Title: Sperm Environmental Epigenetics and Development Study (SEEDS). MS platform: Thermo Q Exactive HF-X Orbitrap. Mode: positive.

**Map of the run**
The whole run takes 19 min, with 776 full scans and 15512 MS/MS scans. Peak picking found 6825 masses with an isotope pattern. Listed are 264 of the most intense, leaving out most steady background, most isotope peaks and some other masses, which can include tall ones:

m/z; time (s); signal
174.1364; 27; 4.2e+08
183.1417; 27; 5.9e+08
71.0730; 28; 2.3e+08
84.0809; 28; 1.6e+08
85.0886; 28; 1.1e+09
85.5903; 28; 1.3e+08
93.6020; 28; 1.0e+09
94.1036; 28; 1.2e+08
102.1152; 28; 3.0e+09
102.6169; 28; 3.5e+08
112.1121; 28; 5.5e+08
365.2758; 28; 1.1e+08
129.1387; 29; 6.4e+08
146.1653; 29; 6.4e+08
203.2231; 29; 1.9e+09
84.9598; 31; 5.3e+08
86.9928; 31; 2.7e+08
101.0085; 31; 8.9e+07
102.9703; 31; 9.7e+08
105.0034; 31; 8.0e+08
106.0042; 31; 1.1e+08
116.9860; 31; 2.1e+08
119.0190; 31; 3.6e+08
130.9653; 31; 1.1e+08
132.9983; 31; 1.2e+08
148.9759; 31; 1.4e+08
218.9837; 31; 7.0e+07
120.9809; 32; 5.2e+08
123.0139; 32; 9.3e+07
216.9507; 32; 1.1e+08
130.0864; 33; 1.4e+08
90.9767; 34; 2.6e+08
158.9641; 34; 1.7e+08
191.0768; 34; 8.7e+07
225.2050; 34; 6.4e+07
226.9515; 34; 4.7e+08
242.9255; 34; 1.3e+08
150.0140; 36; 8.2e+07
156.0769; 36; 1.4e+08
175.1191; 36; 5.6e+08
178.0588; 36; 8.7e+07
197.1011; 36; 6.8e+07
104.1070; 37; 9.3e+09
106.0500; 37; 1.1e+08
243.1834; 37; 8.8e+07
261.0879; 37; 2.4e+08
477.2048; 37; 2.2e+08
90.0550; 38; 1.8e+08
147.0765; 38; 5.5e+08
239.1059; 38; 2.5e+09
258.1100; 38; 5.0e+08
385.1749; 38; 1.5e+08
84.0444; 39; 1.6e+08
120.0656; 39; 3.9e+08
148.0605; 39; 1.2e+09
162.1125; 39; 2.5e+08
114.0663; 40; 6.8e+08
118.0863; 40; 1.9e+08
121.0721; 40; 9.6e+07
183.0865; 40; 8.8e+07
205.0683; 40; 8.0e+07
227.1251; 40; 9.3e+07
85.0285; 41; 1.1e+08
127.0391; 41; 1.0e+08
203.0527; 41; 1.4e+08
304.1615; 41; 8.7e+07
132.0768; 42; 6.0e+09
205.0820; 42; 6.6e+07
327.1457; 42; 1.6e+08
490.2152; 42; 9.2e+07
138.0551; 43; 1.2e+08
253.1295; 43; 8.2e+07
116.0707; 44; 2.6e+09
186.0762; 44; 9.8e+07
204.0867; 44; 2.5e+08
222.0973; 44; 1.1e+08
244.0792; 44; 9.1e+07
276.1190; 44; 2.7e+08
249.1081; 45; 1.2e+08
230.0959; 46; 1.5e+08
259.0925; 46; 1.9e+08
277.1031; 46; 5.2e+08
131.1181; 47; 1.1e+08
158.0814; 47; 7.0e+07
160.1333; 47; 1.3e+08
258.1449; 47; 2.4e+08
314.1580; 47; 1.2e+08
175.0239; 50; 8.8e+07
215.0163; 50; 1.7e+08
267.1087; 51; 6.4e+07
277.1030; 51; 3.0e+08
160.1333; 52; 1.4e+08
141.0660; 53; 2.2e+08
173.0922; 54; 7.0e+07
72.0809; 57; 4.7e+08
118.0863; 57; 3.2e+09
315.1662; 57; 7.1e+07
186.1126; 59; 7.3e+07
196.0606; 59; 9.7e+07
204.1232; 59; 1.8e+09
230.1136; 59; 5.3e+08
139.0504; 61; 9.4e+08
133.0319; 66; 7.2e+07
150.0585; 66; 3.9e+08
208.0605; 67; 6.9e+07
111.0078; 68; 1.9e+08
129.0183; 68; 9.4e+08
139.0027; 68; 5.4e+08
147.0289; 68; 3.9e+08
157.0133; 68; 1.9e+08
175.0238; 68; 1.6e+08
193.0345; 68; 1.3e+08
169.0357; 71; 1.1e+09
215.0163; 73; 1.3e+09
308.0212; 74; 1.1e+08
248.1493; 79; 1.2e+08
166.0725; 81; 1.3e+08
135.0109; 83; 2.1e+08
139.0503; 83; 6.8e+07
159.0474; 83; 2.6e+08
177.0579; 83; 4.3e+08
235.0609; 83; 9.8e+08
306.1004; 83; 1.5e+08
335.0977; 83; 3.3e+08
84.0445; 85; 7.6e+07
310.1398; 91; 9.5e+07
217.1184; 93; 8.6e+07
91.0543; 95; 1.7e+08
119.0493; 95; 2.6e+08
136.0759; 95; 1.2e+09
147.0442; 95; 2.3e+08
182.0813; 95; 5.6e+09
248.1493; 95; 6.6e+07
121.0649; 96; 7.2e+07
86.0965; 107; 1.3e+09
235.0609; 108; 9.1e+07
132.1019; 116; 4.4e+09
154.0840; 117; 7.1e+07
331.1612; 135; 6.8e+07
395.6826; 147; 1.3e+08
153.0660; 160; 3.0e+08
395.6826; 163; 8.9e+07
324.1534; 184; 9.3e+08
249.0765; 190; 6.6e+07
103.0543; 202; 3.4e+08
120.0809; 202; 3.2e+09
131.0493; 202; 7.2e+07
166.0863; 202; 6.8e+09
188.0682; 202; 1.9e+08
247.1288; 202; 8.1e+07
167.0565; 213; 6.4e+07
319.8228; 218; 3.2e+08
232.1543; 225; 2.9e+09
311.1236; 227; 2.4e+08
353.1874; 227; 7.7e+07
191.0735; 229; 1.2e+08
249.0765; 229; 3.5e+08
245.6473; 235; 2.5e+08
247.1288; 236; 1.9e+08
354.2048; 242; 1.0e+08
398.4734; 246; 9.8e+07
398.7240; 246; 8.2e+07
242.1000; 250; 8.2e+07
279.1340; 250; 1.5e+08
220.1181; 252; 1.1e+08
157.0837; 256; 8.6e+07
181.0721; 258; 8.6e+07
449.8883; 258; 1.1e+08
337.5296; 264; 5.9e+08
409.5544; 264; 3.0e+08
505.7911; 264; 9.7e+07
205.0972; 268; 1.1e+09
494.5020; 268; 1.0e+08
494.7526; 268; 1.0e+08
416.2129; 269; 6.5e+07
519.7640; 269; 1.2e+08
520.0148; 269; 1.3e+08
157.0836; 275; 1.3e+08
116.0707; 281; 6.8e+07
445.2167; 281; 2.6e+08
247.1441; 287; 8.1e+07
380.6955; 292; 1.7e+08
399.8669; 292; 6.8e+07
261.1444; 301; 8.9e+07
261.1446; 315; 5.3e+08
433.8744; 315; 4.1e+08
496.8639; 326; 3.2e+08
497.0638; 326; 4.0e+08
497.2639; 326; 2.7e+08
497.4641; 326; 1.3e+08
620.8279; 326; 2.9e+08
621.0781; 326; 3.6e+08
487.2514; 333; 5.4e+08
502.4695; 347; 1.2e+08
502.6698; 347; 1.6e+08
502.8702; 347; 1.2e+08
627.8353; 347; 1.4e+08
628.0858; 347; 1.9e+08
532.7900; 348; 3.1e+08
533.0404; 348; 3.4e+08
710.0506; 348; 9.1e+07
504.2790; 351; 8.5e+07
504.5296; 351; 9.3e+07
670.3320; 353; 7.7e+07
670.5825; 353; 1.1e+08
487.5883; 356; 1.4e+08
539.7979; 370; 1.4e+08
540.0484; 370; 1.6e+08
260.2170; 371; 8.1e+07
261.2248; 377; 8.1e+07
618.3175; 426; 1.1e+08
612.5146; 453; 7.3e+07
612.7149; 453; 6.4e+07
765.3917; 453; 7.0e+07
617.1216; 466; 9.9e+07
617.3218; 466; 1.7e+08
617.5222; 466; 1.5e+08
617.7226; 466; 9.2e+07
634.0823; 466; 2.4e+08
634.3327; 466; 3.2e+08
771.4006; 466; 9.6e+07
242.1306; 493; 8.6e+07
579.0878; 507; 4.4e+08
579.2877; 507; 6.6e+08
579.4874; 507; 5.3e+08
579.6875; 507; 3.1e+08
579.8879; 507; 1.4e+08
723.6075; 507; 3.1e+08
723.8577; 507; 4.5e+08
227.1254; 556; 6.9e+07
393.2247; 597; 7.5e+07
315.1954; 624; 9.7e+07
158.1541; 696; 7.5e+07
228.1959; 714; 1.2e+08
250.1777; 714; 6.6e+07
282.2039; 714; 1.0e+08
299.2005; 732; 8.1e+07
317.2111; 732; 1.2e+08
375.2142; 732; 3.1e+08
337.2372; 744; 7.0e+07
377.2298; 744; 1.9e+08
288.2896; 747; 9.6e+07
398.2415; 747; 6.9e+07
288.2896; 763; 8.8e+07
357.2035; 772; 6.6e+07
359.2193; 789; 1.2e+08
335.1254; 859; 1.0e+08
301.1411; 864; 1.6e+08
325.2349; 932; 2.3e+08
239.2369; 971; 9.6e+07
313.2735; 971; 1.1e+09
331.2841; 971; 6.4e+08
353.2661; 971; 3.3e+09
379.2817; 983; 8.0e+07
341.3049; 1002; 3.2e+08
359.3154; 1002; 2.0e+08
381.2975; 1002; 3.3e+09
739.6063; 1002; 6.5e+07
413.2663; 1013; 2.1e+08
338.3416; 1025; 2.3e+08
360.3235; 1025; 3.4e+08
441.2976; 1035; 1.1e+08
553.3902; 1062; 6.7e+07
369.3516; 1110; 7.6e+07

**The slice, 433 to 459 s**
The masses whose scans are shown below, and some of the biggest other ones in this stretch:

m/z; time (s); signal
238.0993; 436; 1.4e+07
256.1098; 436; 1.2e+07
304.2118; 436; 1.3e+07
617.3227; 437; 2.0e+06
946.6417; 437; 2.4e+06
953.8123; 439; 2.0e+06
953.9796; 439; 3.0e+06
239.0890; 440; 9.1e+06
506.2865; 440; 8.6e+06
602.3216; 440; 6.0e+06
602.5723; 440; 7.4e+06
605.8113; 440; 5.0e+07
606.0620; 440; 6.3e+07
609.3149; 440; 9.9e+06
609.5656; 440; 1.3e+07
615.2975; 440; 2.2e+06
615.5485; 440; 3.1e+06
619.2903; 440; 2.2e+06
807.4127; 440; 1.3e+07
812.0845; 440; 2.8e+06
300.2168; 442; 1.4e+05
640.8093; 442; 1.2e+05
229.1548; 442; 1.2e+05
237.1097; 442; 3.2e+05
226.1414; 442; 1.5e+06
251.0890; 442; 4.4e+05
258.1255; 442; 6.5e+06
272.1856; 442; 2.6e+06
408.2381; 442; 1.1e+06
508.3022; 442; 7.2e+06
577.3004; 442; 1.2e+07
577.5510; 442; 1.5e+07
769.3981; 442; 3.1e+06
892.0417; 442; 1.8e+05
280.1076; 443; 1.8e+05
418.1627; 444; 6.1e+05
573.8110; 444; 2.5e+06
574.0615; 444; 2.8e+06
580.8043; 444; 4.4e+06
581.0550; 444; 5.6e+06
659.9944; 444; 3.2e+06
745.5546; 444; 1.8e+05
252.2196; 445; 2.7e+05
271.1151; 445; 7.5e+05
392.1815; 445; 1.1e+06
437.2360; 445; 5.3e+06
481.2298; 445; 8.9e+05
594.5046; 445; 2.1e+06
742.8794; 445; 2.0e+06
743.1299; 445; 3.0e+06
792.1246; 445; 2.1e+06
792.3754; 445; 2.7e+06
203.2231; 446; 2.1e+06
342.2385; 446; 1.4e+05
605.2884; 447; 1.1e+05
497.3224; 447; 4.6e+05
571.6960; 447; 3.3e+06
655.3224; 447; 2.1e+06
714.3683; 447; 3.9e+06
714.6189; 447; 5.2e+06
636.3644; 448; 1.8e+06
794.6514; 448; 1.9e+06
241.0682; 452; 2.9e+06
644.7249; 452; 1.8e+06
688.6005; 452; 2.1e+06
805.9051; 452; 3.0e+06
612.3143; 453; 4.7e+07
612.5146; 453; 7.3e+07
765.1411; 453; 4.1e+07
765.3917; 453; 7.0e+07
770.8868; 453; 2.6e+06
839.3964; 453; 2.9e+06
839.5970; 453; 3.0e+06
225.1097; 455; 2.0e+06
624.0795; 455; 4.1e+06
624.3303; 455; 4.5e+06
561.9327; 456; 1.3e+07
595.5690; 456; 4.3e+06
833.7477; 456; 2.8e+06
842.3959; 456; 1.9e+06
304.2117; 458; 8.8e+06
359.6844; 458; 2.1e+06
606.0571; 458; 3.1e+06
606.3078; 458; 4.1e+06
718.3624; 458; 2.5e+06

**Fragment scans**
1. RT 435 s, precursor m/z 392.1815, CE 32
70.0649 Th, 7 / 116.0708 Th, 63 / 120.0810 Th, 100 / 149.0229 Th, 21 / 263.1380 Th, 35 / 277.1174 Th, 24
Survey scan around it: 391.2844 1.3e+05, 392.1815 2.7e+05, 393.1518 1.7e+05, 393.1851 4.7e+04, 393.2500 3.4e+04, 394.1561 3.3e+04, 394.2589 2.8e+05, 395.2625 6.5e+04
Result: C19H26N3O6+; most likely C19H25N3O6 as [M+H]+. No structure assigned. Confidence 1.00. Class: Carboxylic acids and derivatives.
Structure candidates for C19H25N3O6 [M+H]+, most likely first: NC(CCC(=O)NC(Cc1ccccc1)C(=O)N1CCCC1C(=O)O)C(=O)O (in silico): 0.20; none of these: 0.80
Peak formulas, by exact mass: 149.0229 C8H5O3+; 120.0810 C8H10N+; 116.0708 C5H10NO2+; 70.0649 C4H8N+

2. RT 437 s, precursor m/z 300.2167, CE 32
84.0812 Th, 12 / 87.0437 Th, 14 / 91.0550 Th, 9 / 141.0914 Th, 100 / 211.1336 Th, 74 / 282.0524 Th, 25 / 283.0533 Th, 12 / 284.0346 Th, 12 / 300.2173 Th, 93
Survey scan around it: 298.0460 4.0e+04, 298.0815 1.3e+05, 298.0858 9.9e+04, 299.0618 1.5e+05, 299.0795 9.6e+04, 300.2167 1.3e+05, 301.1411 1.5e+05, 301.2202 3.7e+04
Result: The ion is C16H30NO4+. Confidence 0.94.
Peak formulas, by exact mass: 300.2173 C16H30NO4+ (precursor); 211.1336 C12H19O3+ (C4H11NO lost); 141.0914 C8H13O2+; 91.0550 C7H7+; 87.0437 C4H7O2+; 84.0812 C5H10N+

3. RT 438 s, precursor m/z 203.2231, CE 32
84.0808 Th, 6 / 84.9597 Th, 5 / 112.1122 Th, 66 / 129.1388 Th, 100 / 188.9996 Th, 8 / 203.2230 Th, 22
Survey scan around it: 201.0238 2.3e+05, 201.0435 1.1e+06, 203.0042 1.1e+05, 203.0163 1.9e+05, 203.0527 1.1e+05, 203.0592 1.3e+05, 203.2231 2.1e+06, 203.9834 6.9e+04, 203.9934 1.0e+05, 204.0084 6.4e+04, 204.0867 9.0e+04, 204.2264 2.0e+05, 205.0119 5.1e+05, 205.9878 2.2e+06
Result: Neutral formula C10H26N4 ([M+H]+); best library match Spermine, SMILES NCCCNCCCCNCCCN. (Organic nitrogen compounds > Organonitrogen compounds).
Peak formulas, by exact mass: 203.2230 C10H27N4+ (precursor); 129.1388 C7H17N2+ (C3H10N2 lost); 84.0808 C5H10N+

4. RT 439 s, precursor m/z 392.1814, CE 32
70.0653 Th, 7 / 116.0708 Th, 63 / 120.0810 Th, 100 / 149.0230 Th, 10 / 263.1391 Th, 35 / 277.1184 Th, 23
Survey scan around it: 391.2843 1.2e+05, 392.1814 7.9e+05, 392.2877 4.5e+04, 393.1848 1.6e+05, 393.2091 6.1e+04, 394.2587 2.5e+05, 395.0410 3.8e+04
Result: C19H26N3O6+; most likely C19H25N3O6 as [M+H]+. No structure assigned. Confidence 1.00. Class: Carboxylic acids and derivatives.
Structure candidates for C19H25N3O6 [M+H]+, most likely first: NC(CCC(=O)NC(Cc1ccccc1)C(=O)N1CCCC1C(=O)O)C(=O)O (in silico): 0.20; none of these: 0.80
Peak formulas, by exact mass: 277.1184 C14H17N2O4+; 263.1391 C14H19N2O3+; 149.0230 C8H5O3+; 120.0810 C8H10N+; 116.0708 C5H10NO2+; 70.0653 C4H8N+

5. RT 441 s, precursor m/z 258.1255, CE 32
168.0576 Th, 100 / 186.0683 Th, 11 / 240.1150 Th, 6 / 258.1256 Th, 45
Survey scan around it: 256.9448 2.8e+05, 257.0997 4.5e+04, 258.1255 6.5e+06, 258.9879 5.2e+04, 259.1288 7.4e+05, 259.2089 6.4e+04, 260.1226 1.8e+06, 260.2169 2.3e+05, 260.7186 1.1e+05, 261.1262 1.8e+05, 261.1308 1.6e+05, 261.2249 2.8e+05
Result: C13H21ClNO2+; most likely C13H20ClNO2 as [M+H]+. No structure assigned. Confidence 0.97. Class: Benzene and substituted derivatives.
Structure candidates for C13H20ClNO2 [M+H]+, most likely first: CC(NC(C)(C)CO)C(O)c1ccc(Cl)cc1: 0.15; CC(NC(C)(C)CO)C(O)c1cccc(Cl)c1: 0.13; none of these: 0.72
Peak formulas, by exact mass: 258.1256 C13H21ClNO2+ (precursor); 240.1150 C13H19ClNO+ (H2O lost); 186.0683 C9H13ClNO+ (C4H8O lost); 168.0576 C9H11ClN+ (C4H10O2 lost)

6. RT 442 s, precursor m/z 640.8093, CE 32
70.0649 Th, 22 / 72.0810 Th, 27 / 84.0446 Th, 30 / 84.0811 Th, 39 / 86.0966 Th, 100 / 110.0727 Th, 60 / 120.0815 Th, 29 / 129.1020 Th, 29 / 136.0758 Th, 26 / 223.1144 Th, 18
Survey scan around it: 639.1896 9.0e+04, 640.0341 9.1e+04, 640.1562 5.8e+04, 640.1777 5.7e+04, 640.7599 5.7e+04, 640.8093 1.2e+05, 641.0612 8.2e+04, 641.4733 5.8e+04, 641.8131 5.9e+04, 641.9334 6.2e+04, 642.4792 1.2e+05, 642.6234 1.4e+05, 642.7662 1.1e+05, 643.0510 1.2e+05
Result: By mass alone: 136.0758 C8H10NO+, 129.1020 C6H13N2O+, 86.0966 C5H12N+, 84.0811 C5H10N+, 84.0446 C4H6NO+, 72.0810 C4H10N+, 70.0649 C4H8N+. The spectrum may be mixed.

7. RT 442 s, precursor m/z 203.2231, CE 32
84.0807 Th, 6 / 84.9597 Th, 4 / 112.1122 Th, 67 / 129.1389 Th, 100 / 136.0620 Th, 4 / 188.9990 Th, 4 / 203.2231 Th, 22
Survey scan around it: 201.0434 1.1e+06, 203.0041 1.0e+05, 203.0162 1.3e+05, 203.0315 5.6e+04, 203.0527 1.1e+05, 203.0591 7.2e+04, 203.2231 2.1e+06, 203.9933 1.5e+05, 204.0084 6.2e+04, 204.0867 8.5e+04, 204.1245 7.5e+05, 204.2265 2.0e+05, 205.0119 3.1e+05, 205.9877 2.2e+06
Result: [M+H]+ of Spermine (C10H26N4); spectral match. NCCCNCCCCNCCCN. Belongs to Organic nitrogen compounds > Organonitrogen compounds.
Peak formulas, by exact mass: 203.2231 C10H27N4+ (precursor); 129.1389 C7H17N2+ (C3H10N2 lost); 84.0807 C5H10N+

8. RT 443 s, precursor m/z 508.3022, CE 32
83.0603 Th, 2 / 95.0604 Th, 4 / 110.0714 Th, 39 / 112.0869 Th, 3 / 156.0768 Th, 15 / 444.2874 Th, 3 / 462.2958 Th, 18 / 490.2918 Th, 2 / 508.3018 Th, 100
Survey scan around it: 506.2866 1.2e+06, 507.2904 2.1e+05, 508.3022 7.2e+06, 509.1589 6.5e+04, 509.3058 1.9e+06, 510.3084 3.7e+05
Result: Tentative composition C26H42N3O7+. Confidence 0.75.
Peak formulas, by exact mass: 508.3018 C26H42N3O7+ (precursor); 490.2918 C26H40N3O6+ (H2O lost); 462.2958 C25H40N3O5+ (CH2O2 lost); 444.2874 C25H38N3O4+ (CH2O2 + H2O lost); 156.0768 C6H10N3O2+; 112.0869 C5H10N3+; 110.0714 C5H8N3+; 95.0604 C5H7N2+; 83.0603 C4H7N2+

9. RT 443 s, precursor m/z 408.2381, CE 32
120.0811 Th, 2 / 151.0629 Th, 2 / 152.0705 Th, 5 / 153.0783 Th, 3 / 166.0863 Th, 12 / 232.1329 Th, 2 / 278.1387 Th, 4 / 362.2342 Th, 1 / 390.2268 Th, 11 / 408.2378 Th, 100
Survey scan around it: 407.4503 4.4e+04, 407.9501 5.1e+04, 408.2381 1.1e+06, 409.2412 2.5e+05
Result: C22H34NO6+; most likely C22H33NO6 as [M+H]+. No structure assigned. Confidence 0.87.
Peak formulas, by exact mass: 408.2378 C22H34NO6+ (precursor); 390.2268 C22H32NO5+ (H2O lost); 278.1387 C15H20NO4+; 232.1329 C14H18NO2+; 166.0863 C9H12NO2+; 153.0783 C8H11NO2+•; 152.0705 C8H10NO2+; 151.0629 C8H9NO2+•; 120.0811 C8H10N+

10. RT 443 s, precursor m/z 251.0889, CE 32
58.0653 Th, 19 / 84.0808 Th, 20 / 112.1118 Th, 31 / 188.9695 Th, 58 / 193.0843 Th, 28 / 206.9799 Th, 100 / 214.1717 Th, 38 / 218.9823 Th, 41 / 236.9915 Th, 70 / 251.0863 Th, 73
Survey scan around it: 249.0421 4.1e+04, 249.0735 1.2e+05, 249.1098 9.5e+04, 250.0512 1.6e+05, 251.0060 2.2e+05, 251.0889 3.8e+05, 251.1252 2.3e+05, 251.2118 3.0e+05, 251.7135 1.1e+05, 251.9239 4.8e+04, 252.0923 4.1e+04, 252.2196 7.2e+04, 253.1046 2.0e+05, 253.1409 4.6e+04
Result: By mass alone: 84.0808 C5H10N+, 58.0653 C3H8N+. The spectrum may be mixed.

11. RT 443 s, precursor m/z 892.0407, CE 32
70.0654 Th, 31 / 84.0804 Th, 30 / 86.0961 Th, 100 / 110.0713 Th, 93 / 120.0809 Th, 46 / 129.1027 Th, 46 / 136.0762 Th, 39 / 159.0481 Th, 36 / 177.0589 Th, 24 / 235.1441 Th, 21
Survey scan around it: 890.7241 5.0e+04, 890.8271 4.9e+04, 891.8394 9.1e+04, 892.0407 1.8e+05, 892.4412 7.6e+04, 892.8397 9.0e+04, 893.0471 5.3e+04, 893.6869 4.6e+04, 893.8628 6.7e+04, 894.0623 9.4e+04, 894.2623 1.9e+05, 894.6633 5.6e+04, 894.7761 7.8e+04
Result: By mass alone: 136.0762 C8H10NO+, 129.1027 C6H13N2O+, 120.0809 C8H10N+, 110.0713 C5H8N3+, 86.0961 C5H12N+, 84.0804 C5H10N+, 70.0654 C4H8N+.

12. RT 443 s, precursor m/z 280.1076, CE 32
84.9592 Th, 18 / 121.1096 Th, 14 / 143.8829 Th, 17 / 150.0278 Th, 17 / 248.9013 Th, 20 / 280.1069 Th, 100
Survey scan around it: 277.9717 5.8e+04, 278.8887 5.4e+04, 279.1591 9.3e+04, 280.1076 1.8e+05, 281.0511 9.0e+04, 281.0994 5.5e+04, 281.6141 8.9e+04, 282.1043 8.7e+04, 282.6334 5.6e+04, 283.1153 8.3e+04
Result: The ion is C13H20ClNNaO2+. This ion alone may not settle the call.

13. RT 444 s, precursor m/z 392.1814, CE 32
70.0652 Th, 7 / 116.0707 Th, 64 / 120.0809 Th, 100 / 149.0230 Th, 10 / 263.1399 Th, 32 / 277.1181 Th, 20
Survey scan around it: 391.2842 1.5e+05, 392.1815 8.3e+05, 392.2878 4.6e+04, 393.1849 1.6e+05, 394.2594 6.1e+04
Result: C19H26N3O6+; most likely C19H25N3O6 as [M+H]+. No structure assigned. Confidence 1.00. Class: Carboxylic acids and derivatives.
Structure candidates for C19H25N3O6 [M+H]+, most likely first: NC(CCC(=O)NC(Cc1ccccc1)C(=O)N1CCCC1C(=O)O)C(=O)O (in silico): 0.20; none of these: 0.80
Peak formulas, by exact mass: 277.1181 C14H17N2O4+; 263.1399 C14H19N2O3+; 149.0230 C8H5O3+; 120.0809 C8H10N+; 116.0707 C5H10NO2+; 70.0652 C4H8N+

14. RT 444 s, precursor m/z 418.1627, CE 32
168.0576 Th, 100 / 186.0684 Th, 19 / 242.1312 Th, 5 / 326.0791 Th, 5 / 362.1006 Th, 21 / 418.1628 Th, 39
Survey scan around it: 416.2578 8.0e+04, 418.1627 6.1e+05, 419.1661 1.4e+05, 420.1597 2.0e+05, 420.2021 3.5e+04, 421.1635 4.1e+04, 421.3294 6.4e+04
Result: [M+H]+ of C19H28ClNO7; probably CC(NC(C)(C)C)C(OC1OC(C(=O)O)C(O)C(O)C1O)c1cccc(Cl)c1 or a near isomer. Confidence 0.72. Class: Organooxygen compounds.
Peak formulas, by exact mass: 418.1628 C19H29ClNO7+ (precursor); 362.1006 C15H21ClNO7+ (C4H8 lost); 242.1312 C13H21ClNO+; 186.0684 C9H13ClNO+; 168.0576 C9H11ClN+

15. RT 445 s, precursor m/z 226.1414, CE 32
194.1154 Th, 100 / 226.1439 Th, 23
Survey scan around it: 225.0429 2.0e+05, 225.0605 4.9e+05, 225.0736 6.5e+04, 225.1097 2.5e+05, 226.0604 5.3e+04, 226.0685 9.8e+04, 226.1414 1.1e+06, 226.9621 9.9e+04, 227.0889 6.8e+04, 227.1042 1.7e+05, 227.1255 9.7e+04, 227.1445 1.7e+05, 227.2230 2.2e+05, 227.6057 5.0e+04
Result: Tentative composition C10H21NNaO3+. Confidence 0.70.
Peak formulas, by exact mass: 226.1439 C10H21NNaO3+ (precursor); 194.1154 C9H17NNaO2+ (CH4O lost)

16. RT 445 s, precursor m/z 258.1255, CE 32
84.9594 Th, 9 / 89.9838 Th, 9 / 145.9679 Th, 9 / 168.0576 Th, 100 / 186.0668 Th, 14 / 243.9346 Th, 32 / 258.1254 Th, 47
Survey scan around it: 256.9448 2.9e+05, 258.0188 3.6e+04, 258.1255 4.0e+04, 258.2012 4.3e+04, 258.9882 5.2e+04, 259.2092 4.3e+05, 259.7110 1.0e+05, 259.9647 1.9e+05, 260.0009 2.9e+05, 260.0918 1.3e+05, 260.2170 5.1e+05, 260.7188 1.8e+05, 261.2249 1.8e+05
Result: C13H21ClNO2+; most likely C13H20ClNO2 as [M+H]+. No structure assigned. Confidence 0.90. Class: Benzene and substituted derivatives. This scan alone may not settle the call. The spectrum may be mixed.
Structure candidates for C13H20ClNO2 [M+H]+, most likely first: CC(NC(C)(C)CO)C(O)c1ccc(Cl)cc1: 0.12; CC(NC(C)(C)CO)C(O)c1cccc(Cl)c1: 0.10; none of these: 0.78
Peak formulas, by exact mass: 258.1254 C13H21ClNO2+ (precursor); 168.0576 C9H11ClN+ (C4H10O2 lost)

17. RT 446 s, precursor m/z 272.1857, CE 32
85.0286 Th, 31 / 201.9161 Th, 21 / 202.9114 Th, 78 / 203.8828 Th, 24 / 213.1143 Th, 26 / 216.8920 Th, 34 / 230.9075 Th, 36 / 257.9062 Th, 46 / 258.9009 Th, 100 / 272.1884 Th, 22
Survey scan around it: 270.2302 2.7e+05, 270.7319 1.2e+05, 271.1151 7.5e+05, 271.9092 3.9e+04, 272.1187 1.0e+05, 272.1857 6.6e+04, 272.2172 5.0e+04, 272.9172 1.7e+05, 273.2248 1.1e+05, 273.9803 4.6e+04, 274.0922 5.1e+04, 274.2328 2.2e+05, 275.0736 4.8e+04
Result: The ion is C14H26NO4+. This scan alone may not settle the call. Some main peaks are unassigned, so the spectrum may be mixed. The spectrum may be mixed.

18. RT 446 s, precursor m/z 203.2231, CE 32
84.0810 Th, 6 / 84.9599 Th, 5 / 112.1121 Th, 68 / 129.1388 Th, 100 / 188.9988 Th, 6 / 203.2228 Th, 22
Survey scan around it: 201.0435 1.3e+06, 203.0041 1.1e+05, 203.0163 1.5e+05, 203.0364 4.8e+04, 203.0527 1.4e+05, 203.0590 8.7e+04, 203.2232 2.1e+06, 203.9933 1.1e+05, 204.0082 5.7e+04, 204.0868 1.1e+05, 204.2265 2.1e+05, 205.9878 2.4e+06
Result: C10H26N4, seen as [M+H]+. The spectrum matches Spermine, NCCCNCCCCNCCCN (MSI level 2). Belongs to Organic nitrogen compounds / Organonitrogen compounds.
Peak formulas, by exact mass: 203.2228 C10H27N4+ (precursor); 129.1388 C7H17N2+ (C3H10N2 lost); 84.0810 C5H10N+

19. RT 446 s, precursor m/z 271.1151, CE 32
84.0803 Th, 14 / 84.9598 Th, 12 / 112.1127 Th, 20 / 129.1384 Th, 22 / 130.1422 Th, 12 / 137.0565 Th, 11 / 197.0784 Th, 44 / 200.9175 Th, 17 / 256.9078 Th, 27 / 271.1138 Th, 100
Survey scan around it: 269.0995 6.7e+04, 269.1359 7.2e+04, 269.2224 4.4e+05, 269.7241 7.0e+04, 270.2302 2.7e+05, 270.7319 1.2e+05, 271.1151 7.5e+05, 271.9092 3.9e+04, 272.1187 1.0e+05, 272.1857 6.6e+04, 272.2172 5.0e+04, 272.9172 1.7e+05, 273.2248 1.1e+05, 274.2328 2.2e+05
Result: By mass alone: 84.0803 C5H10N+.

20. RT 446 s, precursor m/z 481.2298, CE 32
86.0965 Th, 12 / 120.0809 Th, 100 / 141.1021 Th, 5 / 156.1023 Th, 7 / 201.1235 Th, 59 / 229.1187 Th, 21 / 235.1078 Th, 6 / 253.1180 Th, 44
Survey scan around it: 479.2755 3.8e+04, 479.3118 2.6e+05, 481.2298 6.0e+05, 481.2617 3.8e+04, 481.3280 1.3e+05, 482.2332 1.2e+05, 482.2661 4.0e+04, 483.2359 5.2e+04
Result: C22H33N4O8+; most likely C22H32N4O8 as [M+H]+. No structure assigned. Confidence 0.99. Class: Polypeptides.
Peak formulas, by exact mass: 253.1180 C12H17N2O4+; 235.1078 C12H15N2O3+; 229.1187 C10H17N2O4+; 201.1235 C9H17N2O3+; 156.1023 C8H14NO2+; 141.1021 C7H13N2O+; 120.0809 C8H10N+; 86.0965 C5H12N+

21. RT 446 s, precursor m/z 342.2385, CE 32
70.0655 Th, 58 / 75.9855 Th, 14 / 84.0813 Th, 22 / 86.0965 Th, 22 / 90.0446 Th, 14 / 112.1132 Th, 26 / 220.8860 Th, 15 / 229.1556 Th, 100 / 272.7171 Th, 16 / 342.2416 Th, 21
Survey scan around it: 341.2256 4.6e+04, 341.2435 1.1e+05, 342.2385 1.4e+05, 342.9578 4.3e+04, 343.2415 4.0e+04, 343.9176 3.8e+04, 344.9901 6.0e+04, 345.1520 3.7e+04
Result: Tentatively diprotin A, CCC(C)C(N)C(=O)N1CCCC1C(=O)NC(C(=O)O)C(C)CC or a related isomer (C17H31N3O4, [M+H]+). Confidence 0.51. Class: Carboxylic acids and derivatives.
Peak formulas, by exact mass: 342.2416 C17H32N3O4+ (precursor); 229.1556 C11H21N2O3+; 86.0965 C5H12N+; 84.0813 C5H10N+; 70.0655 C4H8N+

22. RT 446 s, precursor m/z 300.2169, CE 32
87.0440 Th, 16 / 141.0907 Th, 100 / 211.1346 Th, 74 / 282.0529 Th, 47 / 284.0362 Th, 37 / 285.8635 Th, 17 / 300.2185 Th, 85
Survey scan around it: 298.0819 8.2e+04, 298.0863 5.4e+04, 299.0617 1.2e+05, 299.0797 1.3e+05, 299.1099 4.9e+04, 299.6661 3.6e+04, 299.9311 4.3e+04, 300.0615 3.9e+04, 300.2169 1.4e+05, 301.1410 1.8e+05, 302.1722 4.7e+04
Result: By mass alone: 141.0907 C8H13O2+, 87.0440 C4H7O2+. The spectrum may be mixed.

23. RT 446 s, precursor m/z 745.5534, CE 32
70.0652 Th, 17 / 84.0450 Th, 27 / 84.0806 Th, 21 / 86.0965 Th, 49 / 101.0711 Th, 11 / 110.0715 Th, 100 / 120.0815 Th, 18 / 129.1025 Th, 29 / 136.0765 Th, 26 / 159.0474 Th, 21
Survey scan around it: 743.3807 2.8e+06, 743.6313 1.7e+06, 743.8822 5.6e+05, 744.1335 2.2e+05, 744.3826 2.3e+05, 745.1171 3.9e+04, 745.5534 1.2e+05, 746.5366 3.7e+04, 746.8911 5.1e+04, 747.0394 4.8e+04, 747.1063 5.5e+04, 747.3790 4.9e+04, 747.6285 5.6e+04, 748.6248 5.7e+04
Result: By mass alone: 129.1025 C6H13N2O+, 110.0715 C5H8N3+, 101.0711 C4H9N2O+, 86.0965 C5H12N+, 84.0806 C5H10N+, 84.0450 C4H6NO+, 70.0652 C4H8N+.

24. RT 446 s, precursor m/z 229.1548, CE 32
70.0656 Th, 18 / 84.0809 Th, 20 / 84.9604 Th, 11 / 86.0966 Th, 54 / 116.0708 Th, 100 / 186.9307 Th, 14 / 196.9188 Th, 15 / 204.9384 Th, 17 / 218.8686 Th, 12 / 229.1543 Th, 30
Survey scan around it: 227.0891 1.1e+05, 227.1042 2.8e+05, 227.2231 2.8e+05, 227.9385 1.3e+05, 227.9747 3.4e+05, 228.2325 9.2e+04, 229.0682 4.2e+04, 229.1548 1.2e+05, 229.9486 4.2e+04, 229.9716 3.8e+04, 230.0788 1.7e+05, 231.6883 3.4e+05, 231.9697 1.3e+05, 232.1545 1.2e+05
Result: By mass alone: 116.0708 C5H10NO2+, 86.0966 C5H12N+, 84.0809 C5H10N+, 70.0656 C4H8N+.

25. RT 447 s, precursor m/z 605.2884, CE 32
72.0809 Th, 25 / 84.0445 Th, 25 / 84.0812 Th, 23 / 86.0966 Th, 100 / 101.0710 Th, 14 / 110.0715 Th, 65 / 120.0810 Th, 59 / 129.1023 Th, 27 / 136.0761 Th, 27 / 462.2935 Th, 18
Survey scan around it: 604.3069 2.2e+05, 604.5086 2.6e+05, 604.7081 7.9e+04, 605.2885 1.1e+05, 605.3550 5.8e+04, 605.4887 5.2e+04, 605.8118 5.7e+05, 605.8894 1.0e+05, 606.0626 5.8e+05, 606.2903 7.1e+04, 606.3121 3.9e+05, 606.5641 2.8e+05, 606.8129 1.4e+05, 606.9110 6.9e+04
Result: By mass alone: 136.0761 C8H10NO+, 129.1023 C6H13N2O+, 120.0810 C8H10N+, 110.0715 C5H8N3+, 101.0710 C4H9N2O+, 86.0966 C5H12N+, 84.0812 C5H10N+, 84.0445 C4H6NO+, 72.0809 C4H10N+. The spectrum may be mixed.

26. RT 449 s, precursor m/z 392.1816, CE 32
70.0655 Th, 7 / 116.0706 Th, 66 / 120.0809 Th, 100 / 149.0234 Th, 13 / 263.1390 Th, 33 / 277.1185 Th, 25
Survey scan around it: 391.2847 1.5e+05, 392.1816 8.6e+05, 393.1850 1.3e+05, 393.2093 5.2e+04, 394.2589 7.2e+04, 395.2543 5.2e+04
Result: C19H26N3O6+; most likely C19H25N3O6 as [M+H]+. No structure assigned. Confidence 1.00. Class: Carboxylic acids and derivatives.
Structure candidates for C19H25N3O6 [M+H]+, most likely first: NC(CCC(=O)NC(Cc1ccccc1)C(=O)N1CCCC1C(=O)O)C(=O)O (in silico): 0.20; none of these: 0.80
Peak formulas, by exact mass: 277.1185 C14H17N2O4+; 263.1390 C14H19N2O3+; 149.0234 C8H5O3+; 120.0809 C8H10N+; 116.0706 C5H10NO2+; 70.0655 C4H8N+

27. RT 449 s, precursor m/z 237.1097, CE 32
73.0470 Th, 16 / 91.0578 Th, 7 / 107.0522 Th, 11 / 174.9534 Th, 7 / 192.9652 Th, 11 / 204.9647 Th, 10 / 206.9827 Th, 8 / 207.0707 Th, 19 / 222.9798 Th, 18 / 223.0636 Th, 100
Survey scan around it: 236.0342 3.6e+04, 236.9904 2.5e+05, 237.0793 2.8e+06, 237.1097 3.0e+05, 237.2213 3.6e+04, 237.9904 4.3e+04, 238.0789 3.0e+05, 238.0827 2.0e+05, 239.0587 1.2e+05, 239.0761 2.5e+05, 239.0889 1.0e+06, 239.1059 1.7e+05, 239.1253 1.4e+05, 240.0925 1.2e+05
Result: Likely siloxane background ion. Confidence 0.95. The spectrum may be mixed.

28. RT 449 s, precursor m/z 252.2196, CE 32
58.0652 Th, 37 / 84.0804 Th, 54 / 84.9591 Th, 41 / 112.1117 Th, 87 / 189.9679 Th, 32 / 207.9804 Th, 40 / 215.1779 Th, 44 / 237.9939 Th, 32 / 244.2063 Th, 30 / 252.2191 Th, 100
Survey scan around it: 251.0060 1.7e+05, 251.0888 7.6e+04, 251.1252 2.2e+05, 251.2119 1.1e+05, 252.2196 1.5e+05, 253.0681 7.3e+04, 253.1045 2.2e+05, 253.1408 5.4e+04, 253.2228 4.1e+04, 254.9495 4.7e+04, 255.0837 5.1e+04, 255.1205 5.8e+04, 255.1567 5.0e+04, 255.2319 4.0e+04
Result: Unknown.

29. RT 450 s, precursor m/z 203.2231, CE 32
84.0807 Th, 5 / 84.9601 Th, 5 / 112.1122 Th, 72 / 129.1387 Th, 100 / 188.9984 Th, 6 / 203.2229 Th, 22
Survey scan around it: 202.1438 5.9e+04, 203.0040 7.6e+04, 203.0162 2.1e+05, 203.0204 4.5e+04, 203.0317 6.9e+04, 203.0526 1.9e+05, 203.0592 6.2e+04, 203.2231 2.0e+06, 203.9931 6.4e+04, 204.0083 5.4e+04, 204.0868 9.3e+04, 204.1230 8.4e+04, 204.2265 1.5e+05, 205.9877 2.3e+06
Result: [M+H]+ of Spermine (C10H26N4); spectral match. C(N)CCNCCCCNCCCN Regioisomers cannot be ruled out by MS2. Compound class: Organic nitrogen compounds > Organonitrogen compounds.
Peak formulas, by exact mass: 203.2229 C10H27N4+ (precursor); 129.1387 C7H17N2+ (C3H10N2 lost); 84.0807 C5H10N+

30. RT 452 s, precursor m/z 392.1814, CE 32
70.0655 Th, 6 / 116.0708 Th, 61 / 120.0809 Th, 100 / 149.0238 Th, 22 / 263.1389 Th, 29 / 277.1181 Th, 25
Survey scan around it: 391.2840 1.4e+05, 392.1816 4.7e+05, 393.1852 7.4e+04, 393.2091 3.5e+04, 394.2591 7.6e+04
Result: C19H26N3O6+; most likely C19H25N3O6 as [M+H]+. No structure assigned. Confidence 1.00. Class: Carboxylic acids and derivatives.
Structure candidates for C19H25N3O6 [M+H]+, most likely first: NC(CCC(=O)NC(Cc1ccccc1)C(=O)N1CCCC1C(=O)O)C(=O)O (in silico): 0.20; none of these: 0.80
Peak formulas, by exact mass: 277.1181 C14H17N2O4+; 263.1389 C14H19N2O3+; 149.0238 C8H5O3+; 120.0809 C8H10N+; 116.0708 C5H10NO2+; 70.0655 C4H8N+

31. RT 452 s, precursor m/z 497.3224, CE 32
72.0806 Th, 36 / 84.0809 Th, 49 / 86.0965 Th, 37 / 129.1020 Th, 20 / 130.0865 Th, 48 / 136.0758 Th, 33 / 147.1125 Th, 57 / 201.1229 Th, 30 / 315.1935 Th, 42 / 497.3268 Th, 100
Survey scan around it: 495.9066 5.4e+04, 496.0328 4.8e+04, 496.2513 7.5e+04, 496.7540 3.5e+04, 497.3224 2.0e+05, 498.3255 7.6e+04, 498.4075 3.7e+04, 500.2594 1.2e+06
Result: By mass alone: 147.1125 C6H15N2O2+, 136.0758 C8H10NO+, 130.0865 C6H12NO2+, 129.1020 C6H13N2O+, 86.0965 C5H12N+, 84.0809 C5H10N+, 72.0806 C4H10N+.

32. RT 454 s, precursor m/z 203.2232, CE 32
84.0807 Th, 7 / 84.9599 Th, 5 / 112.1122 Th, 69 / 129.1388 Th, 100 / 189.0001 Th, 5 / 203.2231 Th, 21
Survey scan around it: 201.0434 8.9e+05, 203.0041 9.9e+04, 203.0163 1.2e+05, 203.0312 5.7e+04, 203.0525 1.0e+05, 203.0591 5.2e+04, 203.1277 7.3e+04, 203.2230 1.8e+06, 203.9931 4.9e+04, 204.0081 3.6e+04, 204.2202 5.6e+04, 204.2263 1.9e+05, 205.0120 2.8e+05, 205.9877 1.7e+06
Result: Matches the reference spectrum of Spermine. Formula C10H26N4, ion [M+H]+, structure C(CCNCCCN)CNCCCN. Compound class: Organic nitrogen compounds / Organonitrogen compounds.
Peak formulas, by exact mass: 203.2231 C10H27N4+ (precursor); 129.1388 C7H17N2+ (C3H10N2 lost); 84.0807 C5H10N+

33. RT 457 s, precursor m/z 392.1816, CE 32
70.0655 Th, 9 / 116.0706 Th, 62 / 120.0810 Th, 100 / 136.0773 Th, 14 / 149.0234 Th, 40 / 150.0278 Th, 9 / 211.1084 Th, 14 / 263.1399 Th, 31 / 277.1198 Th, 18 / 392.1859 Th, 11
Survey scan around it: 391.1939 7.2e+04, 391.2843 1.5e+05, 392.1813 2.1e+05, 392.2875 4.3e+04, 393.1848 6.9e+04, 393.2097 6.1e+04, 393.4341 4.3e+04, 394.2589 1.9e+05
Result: C19H26N3O6+; most likely C19H25N3O6 as [M+H]+. No structure assigned. Confidence 0.98. Class: Carboxylic acids and derivatives.
Structure candidates for C19H25N3O6 [M+H]+, most likely first: NC(CCC(=O)NC(Cc1ccccc1)C(=O)N1CCCC1C(=O)O)C(=O)O (in silico): 0.20; none of these: 0.80
Peak formulas, by exact mass: 392.1859 C19H26N3O6+ (precursor); 263.1399 C14H19N2O3+; 211.1084 C10H15N2O3+; 149.0234 C8H5O3+; 120.0810 C8H10N+; 116.0706 C5H10NO2+; 70.0655 C4H8N+

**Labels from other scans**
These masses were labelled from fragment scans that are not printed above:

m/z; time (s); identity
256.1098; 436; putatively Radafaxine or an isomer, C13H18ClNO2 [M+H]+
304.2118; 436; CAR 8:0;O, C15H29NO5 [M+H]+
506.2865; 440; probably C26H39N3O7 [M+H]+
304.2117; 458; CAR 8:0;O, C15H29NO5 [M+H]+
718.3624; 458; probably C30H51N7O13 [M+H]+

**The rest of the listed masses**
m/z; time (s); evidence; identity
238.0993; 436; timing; probably [M+H-H2O]+ of the molecule that gives 256.1098 (putatively Radafaxine or an isomer)
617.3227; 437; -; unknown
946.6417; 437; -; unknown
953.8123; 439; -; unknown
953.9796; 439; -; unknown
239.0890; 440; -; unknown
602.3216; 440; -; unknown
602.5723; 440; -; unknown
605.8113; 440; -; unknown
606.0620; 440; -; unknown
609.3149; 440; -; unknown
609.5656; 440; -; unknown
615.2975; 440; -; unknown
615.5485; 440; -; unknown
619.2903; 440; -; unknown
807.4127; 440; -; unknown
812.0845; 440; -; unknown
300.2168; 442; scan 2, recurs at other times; C16H30NO4+ (perhaps background, or a peak's tail)
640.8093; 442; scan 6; unknown
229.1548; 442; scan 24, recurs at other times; unknown (perhaps background, or a peak's tail)
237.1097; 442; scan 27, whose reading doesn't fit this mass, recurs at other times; unknown (perhaps background, or a peak's tail)
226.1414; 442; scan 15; tentatively C10H21NNaO3+
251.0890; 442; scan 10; unknown
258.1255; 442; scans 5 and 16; probably C13H20ClNO2 [M+H]+
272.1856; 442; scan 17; probably C14H26NO4+ (the spectrum may be mixed)
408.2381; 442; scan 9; probably C22H33NO6 [M+H]+
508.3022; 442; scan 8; tentatively C26H42N3O7+
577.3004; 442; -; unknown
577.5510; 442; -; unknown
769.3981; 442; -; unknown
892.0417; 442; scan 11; unknown
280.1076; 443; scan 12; probably C13H20ClNNaO2+
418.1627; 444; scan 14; likely CC(NC(C)(C)C)C(OC1OC(C(=O)O)C(O)C(O)C1O)c1cccc(Cl)c1 or an isomer, C19H28ClNO7 [M+H]+
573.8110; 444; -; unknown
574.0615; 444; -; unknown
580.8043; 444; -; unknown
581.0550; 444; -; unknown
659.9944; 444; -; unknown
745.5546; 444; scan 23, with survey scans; probably an isotope peak of 745.2197
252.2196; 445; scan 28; unknown
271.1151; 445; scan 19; unknown
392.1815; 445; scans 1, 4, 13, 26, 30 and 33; probably C19H25N3O6 [M+H]+
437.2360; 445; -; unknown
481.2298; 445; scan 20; probably C22H32N4O8 [M+H]+
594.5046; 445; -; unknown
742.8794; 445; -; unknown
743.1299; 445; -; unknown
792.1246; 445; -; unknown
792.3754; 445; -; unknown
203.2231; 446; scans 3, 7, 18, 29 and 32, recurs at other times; putatively Spermine, C10H26N4 [M+H]+ (perhaps background, or a peak's tail)
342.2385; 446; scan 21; tentatively diprotin A or an isomer, C17H31N3O4 [M+H]+
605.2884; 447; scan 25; unknown
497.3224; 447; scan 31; unknown
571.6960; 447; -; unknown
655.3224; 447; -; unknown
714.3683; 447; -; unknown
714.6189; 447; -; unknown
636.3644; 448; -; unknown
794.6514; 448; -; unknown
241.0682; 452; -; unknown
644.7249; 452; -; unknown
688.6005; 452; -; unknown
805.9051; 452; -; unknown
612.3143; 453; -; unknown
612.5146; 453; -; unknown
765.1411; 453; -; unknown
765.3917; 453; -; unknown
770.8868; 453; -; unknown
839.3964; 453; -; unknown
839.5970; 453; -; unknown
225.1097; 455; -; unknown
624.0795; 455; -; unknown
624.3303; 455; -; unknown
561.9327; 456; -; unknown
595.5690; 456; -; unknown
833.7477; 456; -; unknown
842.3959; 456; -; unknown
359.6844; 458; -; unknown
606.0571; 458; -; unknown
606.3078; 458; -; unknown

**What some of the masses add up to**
- At 436 s, 2 masses probably come from one molecule, putatively Radafaxine or an isomer (C13H18ClNO2): 256.1098 [M+H]+ and 238.0993 [M+H-H2O]+.